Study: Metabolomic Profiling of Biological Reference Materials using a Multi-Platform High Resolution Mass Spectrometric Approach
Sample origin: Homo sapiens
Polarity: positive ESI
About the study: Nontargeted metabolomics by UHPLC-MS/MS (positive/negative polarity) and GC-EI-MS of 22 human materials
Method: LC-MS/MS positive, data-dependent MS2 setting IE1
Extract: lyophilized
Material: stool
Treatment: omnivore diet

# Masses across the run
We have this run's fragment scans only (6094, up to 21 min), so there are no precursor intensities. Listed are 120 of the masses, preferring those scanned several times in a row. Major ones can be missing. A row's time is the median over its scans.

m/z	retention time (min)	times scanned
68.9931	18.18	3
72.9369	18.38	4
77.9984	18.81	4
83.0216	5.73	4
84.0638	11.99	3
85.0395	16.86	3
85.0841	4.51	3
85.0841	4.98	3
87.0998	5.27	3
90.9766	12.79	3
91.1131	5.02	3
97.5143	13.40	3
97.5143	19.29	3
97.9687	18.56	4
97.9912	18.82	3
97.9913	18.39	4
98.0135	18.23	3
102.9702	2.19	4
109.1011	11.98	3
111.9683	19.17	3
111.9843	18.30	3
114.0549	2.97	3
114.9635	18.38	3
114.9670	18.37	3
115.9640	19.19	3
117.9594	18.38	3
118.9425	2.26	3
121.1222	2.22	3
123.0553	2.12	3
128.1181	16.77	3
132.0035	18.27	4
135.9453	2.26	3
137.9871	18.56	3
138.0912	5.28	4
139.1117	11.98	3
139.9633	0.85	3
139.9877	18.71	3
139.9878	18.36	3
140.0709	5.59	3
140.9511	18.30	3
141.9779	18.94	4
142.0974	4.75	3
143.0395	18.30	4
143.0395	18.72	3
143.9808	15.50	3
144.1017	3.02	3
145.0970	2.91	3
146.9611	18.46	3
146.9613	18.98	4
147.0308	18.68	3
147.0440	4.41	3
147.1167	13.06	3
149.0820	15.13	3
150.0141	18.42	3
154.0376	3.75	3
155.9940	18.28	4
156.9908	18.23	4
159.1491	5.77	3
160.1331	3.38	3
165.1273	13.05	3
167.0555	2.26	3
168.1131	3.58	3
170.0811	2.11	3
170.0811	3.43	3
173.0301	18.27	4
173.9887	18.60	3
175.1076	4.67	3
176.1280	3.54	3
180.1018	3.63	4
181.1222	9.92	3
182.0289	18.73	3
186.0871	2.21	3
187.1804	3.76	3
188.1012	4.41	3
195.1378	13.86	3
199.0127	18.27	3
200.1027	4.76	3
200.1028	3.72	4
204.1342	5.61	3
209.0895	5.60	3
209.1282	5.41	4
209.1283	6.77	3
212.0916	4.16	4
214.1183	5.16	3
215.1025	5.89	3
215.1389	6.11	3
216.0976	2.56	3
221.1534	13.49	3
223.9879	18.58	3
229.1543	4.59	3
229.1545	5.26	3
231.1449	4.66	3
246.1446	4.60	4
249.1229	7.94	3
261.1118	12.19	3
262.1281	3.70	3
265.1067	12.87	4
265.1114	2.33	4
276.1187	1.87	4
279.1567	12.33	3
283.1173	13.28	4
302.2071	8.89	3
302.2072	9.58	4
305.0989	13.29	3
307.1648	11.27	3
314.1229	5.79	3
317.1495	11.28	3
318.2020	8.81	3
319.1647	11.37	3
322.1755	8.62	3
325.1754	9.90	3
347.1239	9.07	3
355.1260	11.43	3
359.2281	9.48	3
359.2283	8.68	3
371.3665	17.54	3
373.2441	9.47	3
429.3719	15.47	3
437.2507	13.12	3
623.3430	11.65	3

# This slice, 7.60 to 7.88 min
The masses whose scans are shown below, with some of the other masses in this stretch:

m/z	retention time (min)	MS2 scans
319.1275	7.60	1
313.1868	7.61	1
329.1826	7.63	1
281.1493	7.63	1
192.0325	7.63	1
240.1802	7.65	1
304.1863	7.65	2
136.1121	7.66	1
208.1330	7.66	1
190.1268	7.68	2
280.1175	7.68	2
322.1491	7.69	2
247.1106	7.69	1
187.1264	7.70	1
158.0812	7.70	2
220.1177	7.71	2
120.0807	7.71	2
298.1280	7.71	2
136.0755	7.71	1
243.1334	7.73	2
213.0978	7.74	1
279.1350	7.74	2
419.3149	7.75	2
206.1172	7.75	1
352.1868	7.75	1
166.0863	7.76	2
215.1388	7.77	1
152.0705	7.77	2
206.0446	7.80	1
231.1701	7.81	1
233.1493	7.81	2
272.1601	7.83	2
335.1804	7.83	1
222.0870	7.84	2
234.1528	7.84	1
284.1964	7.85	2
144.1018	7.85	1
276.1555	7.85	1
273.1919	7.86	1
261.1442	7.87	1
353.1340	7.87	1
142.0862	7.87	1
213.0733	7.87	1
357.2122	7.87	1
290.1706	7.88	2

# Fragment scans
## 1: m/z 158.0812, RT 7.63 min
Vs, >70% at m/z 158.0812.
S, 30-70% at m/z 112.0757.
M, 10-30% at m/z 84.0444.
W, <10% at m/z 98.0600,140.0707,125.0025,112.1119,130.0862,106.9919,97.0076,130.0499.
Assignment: Composition C7H12NO3+; not identified further. Class: Carboxylic acids and derivatives.
Peaks: 84.0444 = C4H6NO+ loss of C3H6O2; 98.0600 = C5H8NO+ loss of C2H4O2; 112.0757 = C6H10NO+ loss of CH2O2; 130.0862 = C6H12NO2+ loss of CO; 140.0707 = C7H10NO2+ loss of H2O; 158.0812 = C7H12NO3+ (precursor)
Candidates, with the chance of each: 2-(ethylamino)pentanedioic acid, CCNC(CCC(=O)O)C(=O)O as [M+H-H2O]+ 10%; 1-ethyl-5-oxopyrrolidine-2-carboxylic acid, CCN1C(=O)CCC1C(=O)O as [M+H]+ 6%; other 84%

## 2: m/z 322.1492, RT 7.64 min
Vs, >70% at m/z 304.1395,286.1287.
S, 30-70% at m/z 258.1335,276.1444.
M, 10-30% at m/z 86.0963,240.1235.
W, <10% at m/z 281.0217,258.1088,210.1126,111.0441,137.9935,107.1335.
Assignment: Likely formula C13H23NO8 ([M+H]+, ion C13H24NO8+). Class: Carboxylic acids and derivatives.
Peaks: 86.0963 = C5H12N+; 210.1126 = C11H16NO3+; 240.1235 = C12H18NO4+; 258.1335 = C12H20NO5+ loss of CH2O2 + H2O; 276.1444 = C12H22NO6+ loss of CH2O2; 286.1287 = C13H20NO6+ loss of 2 H2O; 304.1395 = C13H22NO7+ loss of H2O

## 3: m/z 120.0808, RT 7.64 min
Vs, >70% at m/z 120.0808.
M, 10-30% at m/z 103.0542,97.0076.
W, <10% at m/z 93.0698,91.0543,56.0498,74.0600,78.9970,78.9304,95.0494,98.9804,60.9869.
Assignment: Composition C8H10N+; not identified further.
Peaks: 56.0498 = C3H6N+ loss of C5H4; 91.0543 = C7H7+ loss of CH3N; 93.0698 = C7H9+ loss of HCN; 103.0542 = C8H7+ loss of NH3; 120.0808 = C8H10N+ (precursor)

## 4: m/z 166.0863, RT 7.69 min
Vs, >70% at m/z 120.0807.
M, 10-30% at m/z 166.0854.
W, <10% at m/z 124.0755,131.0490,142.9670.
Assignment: Composition C9H12NO2+; not identified further. May be an in-source fragment.
Peaks: 120.0807 = C8H10N+ loss of CH2O2; 124.0755 = C7H10NO+ loss of C2H2O; 131.0490 = C9H7O+ loss of H2O + NH3; 166.0854 = C9H12NO2+ (precursor)

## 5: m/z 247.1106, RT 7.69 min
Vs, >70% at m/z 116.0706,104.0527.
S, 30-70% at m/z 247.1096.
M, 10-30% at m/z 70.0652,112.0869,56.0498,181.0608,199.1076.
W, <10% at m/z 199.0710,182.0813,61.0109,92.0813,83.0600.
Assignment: [M+H]+ of C10H18N2O3S; probably Methionylproline, CSCCC(N)C(=O)N1CCCC1C(=O)O or a near isomer. Class: Carboxylic acids and derivatives.
Peaks: 56.0498 = C3H6N+; 70.0652 = C4H8N+; 104.0527 = C4H10NS+; 116.0706 = C5H10NO2+; 182.0813 = C9H12NO3+; 199.1076 = C9H15N2O3+ loss of CH4S; 247.1096 = C10H19N2O3S+ (precursor)

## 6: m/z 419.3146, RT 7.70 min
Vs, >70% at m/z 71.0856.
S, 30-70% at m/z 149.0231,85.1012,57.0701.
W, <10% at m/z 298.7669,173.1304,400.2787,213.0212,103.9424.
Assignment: Likely formula C26H42O4 ([M+H]+, ion C26H43O4+). Class: Benzene and substituted derivatives.
Peaks: 57.0701 = C4H9+; 71.0856 = C5H11+; 85.1012 = C6H13+; 149.0231 = C8H5O3+

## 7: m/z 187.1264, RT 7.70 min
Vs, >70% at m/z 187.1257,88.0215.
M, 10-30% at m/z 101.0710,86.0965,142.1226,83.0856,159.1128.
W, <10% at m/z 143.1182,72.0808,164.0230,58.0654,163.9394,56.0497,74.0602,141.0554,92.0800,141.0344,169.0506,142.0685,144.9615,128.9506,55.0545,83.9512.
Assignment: [M+H]+ of C9H18N2S; a weak lead is 3-cyclohexyl-1,1-dimethylthiourea, CN(C)C(=S)NC1CCCCC1 or something close to it.
Peaks: 55.0545 = C4H7+; 56.0497 = C3H6N+; 58.0654 = C3H8N+; 72.0808 = C4H10N+; 83.0856 = C6H11+; 86.0965 = C5H12N+; 88.0215 = C3H6NS+ loss of C6H13N; 142.0685 = C7H12NS+ loss of C2H7N; 187.1257 = C9H19N2S+ (precursor)
Candidates for C9H18N2S [M+H]+, with the chance of each: 3-cyclohexyl-1,1-dimethylthiourea, CN(C)C(=S)NC1CCCCC1 37%; other 63%

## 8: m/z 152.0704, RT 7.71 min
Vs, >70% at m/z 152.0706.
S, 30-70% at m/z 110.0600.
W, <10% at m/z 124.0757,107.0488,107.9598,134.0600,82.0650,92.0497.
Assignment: Composition C8H10NO2+; not identified further.
Peaks: 82.0650 = C5H8N+ loss of C3H2O2; 92.0497 = C6H6N+ loss of C2H4O2; 107.0488 = C7H7O+ loss of CH3NO; 110.0600 = C6H8NO+ loss of C2H2O; 124.0757 = C7H10NO+ loss of CO; 134.0600 = C8H8NO+ loss of H2O; 152.0706 = C8H10NO2+ (precursor)

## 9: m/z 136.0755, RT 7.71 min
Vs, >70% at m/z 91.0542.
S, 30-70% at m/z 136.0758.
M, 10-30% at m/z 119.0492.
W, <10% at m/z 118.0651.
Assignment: Composition C8H10NO+; not identified further.
Peaks: 91.0542 = C7H7+ loss of CH3NO; 118.0651 = C8H8N+ loss of H2O; 119.0492 = C8H7O+ loss of NH3; 136.0758 = C8H10NO+ (precursor)

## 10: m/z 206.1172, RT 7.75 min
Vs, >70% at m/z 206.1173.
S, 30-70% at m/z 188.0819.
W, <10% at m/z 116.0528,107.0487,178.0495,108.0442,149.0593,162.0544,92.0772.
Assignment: Tentative composition C12H16NO2+. This ion alone may not settle the call.

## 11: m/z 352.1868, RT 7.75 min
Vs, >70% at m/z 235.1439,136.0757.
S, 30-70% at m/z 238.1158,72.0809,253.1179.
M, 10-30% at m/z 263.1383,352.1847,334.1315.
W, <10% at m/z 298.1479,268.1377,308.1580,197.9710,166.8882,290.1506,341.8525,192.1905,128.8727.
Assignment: Likely formula C17H25N3O5 ([M+H]+, ion C17H26N3O5+).
Peaks: 72.0809 = C4H10N+; 136.0757 = C8H10NO+; 235.1439 = C13H19N2O2+; 253.1179 = C12H17N2O4+ loss of C5H9NO; 263.1383 = C14H19N2O3+ loss of C3H7NO2; 290.1506 = C15H20N3O3+ loss of C2H6O2; 352.1847 = C17H26N3O5+ (precursor)
Candidates for C17H25N3O5 [M+H]+, with the chance of each: Tyr-Val-Ala, CC(NC(=O)C(NC(=O)C(N)Cc1ccc(O)cc1)C(C)C)C(=O)O 7%; Tyr-Ala-Val, CC(NC(=O)C(N)Cc1ccc(O)cc1)C(=O)NC(C(=O)O)C(C)C 6%; other 87%

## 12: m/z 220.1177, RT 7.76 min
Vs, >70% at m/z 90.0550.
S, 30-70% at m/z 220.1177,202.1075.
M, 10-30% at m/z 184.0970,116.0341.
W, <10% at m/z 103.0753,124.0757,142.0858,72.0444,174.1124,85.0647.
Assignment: pantothenic acid, C9H17NO5, [M+H]+, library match (level 2). SMILES CC(C)(CO)C(O)C(=O)NCCC(=O)O. Compound class: Organooxygen compounds.
Peaks: 72.0444 = C3H6NO+; 85.0647 = C5H9O+; 90.0550 = C3H8NO2+; 103.0753 = C5H11O2+ (piece *C(O)C(C)(C)CO); 116.0341 = C4H6NO3+ (piece *C(=O)NCCC(=O)O); 124.0757 = C7H10NO+; 142.0858 = C7H12NO2+ loss of C2H6O3; 174.1124 = C8H16NO3+ loss of CH2O2; 184.0970 = C9H14NO3+ loss of 2 H2O; 202.1075 = C9H16NO4+ loss of H2O; 220.1177 = C9H18NO5+ (precursor)

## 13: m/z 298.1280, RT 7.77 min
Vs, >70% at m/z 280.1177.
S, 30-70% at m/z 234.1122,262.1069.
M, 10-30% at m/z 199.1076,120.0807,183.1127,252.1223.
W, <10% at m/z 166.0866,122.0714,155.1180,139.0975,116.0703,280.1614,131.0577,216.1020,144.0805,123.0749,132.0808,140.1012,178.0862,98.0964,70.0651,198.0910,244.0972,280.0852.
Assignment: Likely formula C14H19NO6 ([M+H]+, ion C14H20NO6+). Class: Carboxylic acids and derivatives.
Peaks: 98.0964 = C6H12N+; 116.0703 = C5H10NO2+; 120.0807 = C8H10N+; 132.0808 = C9H10N+; 144.0805 = C10H10N+; 166.0866 = C9H12NO2+; 178.0862 = C10H12NO2+; 216.1020 = C13H14NO2+; 234.1122 = C13H16NO3+ loss of CH2O2 + H2O; 252.1223 = C13H18NO4+ loss of CH2O2; 262.1069 = C14H16NO4+ loss of 2 H2O; 280.1177 = C14H18NO5+ loss of H2O
Candidates for C14H19NO6 [M+H]+, with the chance of each: O=C(O)C(Cc1ccccc1)NCC1(O)OCC(O)C1O 24%; O=C(O)C(Cc1ccccc1)NCC(=O)C(O)C(O)CO 19%; other 57%

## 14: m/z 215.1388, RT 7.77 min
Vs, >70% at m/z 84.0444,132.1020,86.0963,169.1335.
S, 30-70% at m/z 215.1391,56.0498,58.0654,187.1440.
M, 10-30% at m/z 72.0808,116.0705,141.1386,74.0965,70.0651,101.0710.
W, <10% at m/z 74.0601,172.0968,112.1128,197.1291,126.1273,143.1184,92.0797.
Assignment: Composition C10H19N2O3+; not identified further. Class: Carboxylic acids and derivatives.
Peaks: 56.0498 = C3H6N+; 58.0654 = C3H8N+; 70.0651 = C4H8N+; 72.0808 = C4H10N+; 74.0601 = C3H8NO+; 74.0965 = C4H12N+; 84.0444 = C4H6NO+; 86.0963 = C5H12N+; 101.0710 = C4H9N2O+; 112.1128 = C7H14N+; 116.0705 = C5H10NO2+ loss of C5H9NO; 126.1273 = C8H16N+ loss of C2H3NO3; 132.1020 = C6H14NO2+ loss of C4H5NO; 141.1386 = C8H17N2+ loss of C2H2O3; 143.1184 = C7H15N2O+ loss of C3H4O2; 169.1335 = C9H17N2O+ loss of CH2O2; 172.0968 = C8H14NO3+ loss of C2H5N; 187.1440 = C9H19N2O2+ loss of CO; 197.1291 = C10H17N2O2+ loss of H2O; 215.1391 = C10H19N2O3+ (precursor)

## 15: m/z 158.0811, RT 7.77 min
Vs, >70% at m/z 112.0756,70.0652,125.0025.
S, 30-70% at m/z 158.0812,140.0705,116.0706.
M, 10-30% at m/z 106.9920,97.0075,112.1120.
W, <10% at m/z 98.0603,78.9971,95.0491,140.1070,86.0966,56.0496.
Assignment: Composition C7H12NO3+; not identified further. Class: Carboxylic acids and derivatives. May be an in-source fragment.
Peaks: 70.0652 = C4H8N+ loss of C3H4O3; 95.0491 = C6H7O+ loss of CH5NO2; 98.0603 = C5H8NO+ loss of C2H4O2; 112.0756 = C6H10NO+ loss of CH2O2; 116.0706 = C5H10NO2+ loss of C2H2O; 140.0705 = C7H10NO2+ loss of H2O; 158.0812 = C7H12NO3+ (precursor)

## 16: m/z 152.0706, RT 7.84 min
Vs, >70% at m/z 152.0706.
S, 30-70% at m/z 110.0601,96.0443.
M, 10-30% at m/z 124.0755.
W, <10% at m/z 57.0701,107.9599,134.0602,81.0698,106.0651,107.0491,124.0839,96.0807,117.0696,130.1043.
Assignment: Composition C8H10NO2+; not identified further.
Peaks: 81.0698 = C6H9+ loss of C2HNO2; 96.0443 = C5H6NO+ loss of C3H4O; 96.0807 = C6H10N+ loss of C2O2; 106.0651 = C7H8N+ loss of CH2O2; 107.0491 = C7H7O+ loss of CH3NO; 110.0601 = C6H8NO+ loss of C2H2O; 124.0755 = C7H10NO+ loss of CO; 134.0602 = C8H8NO+ loss of H2O; 152.0706 = C8H10NO2+ (precursor)

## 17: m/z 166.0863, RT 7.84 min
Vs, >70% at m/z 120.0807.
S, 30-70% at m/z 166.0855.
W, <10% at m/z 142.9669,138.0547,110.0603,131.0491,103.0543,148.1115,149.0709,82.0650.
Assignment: Likely formula C9H11NO2 ([M+H]+, ion C9H12NO2+). Class: Carboxylic acids and derivatives.
Peaks: 110.0603 = C6H8NO+ loss of C3H4O; 120.0807 = C8H10N+ loss of CH2O2; 131.0491 = C9H7O+ loss of H2O + NH3; 138.0547 = C7H8NO2+ loss of C2H4; 166.0855 = C9H12NO2+ (precursor)
Candidates for C9H11NO2 [M+H]+, with the chance of each: Phenylalanine, NC(Cc1ccccc1)C(=O)O 22%; other 78%

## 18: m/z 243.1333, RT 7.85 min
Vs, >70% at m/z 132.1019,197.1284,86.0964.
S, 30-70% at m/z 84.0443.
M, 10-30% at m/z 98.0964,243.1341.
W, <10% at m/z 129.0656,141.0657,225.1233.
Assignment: Composition C11H19N2O4+; not identified further. Class: Carboxylic acids and derivatives.
Peaks: 84.0443 = C4H6NO+; 86.0964 = C5H12N+; 98.0964 = C6H12N+; 129.0656 = C5H9N2O2+; 132.1019 = C6H14NO2+; 141.0657 = C6H9N2O2+; 197.1284 = C10H17N2O2+ loss of CH2O2; 225.1233 = C11H17N2O3+ loss of H2O; 243.1341 = C11H19N2O4+ (precursor)

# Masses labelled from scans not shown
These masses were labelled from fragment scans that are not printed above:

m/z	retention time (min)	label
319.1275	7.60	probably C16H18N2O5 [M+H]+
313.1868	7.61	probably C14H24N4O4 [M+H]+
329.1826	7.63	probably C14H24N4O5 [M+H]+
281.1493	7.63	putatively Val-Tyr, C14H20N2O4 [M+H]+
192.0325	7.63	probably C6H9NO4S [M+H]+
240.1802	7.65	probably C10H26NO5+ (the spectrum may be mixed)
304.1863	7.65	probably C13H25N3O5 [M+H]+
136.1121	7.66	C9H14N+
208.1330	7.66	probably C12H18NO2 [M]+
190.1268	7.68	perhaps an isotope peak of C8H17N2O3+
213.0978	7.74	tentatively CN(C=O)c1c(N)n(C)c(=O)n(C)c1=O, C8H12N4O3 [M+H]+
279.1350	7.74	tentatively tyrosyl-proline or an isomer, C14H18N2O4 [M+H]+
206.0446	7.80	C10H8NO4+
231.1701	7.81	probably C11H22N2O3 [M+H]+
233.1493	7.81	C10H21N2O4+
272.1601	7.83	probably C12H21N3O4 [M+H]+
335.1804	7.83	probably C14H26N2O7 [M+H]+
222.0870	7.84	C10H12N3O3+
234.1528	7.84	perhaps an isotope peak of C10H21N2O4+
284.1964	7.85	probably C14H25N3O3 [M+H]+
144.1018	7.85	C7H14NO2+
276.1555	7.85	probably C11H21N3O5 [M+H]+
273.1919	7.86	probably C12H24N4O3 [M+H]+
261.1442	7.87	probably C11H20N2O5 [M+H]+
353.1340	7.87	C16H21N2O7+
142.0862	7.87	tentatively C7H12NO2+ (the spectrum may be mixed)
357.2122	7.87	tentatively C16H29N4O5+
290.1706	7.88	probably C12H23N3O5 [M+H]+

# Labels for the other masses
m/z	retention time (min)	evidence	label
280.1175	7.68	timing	probably [M+H-H2O]+ of the molecule that gives 298.1280 (C14H19NO6)
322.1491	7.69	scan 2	probably C13H23NO8 [M+H]+
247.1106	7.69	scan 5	likely Methionylproline or an isomer, C10H18N2O3S [M+H]+
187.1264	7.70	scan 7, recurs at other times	tentatively 3-cyclohexyl-1,1-dimethylthiourea or an isomer, C9H18N2S [M+H]+ (perhaps background, or a peak's tail)
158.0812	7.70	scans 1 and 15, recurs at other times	C7H12NO3+ (perhaps background, or a peak's tail)
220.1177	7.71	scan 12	putatively pantothenic acid, C9H17NO5 [M+H]+
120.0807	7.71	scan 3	C8H10N+
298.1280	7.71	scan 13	probably C14H19NO6 [M+H]+
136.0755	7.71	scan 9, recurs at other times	C8H10NO+ (perhaps background, or a peak's tail)
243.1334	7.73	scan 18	C11H19N2O4+
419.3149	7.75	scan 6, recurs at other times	probably C26H42O4 [M+H]+ (perhaps background, or a peak's tail)
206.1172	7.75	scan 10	tentatively C12H16NO2+
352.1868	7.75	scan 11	probably C17H25N3O5 [M+H]+
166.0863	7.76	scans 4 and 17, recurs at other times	probably C9H11NO2 [M+H]+ (perhaps background, or a peak's tail)
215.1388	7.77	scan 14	C10H19N2O3+
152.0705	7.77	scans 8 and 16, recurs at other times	C8H10NO2+ (perhaps background, or a peak's tail)
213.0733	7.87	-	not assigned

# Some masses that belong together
- At 7.71 min, 2 masses probably come from one molecule, C14H19NO6: 298.1280 [M+H]+ and 280.1175 [M+H-H2O]+.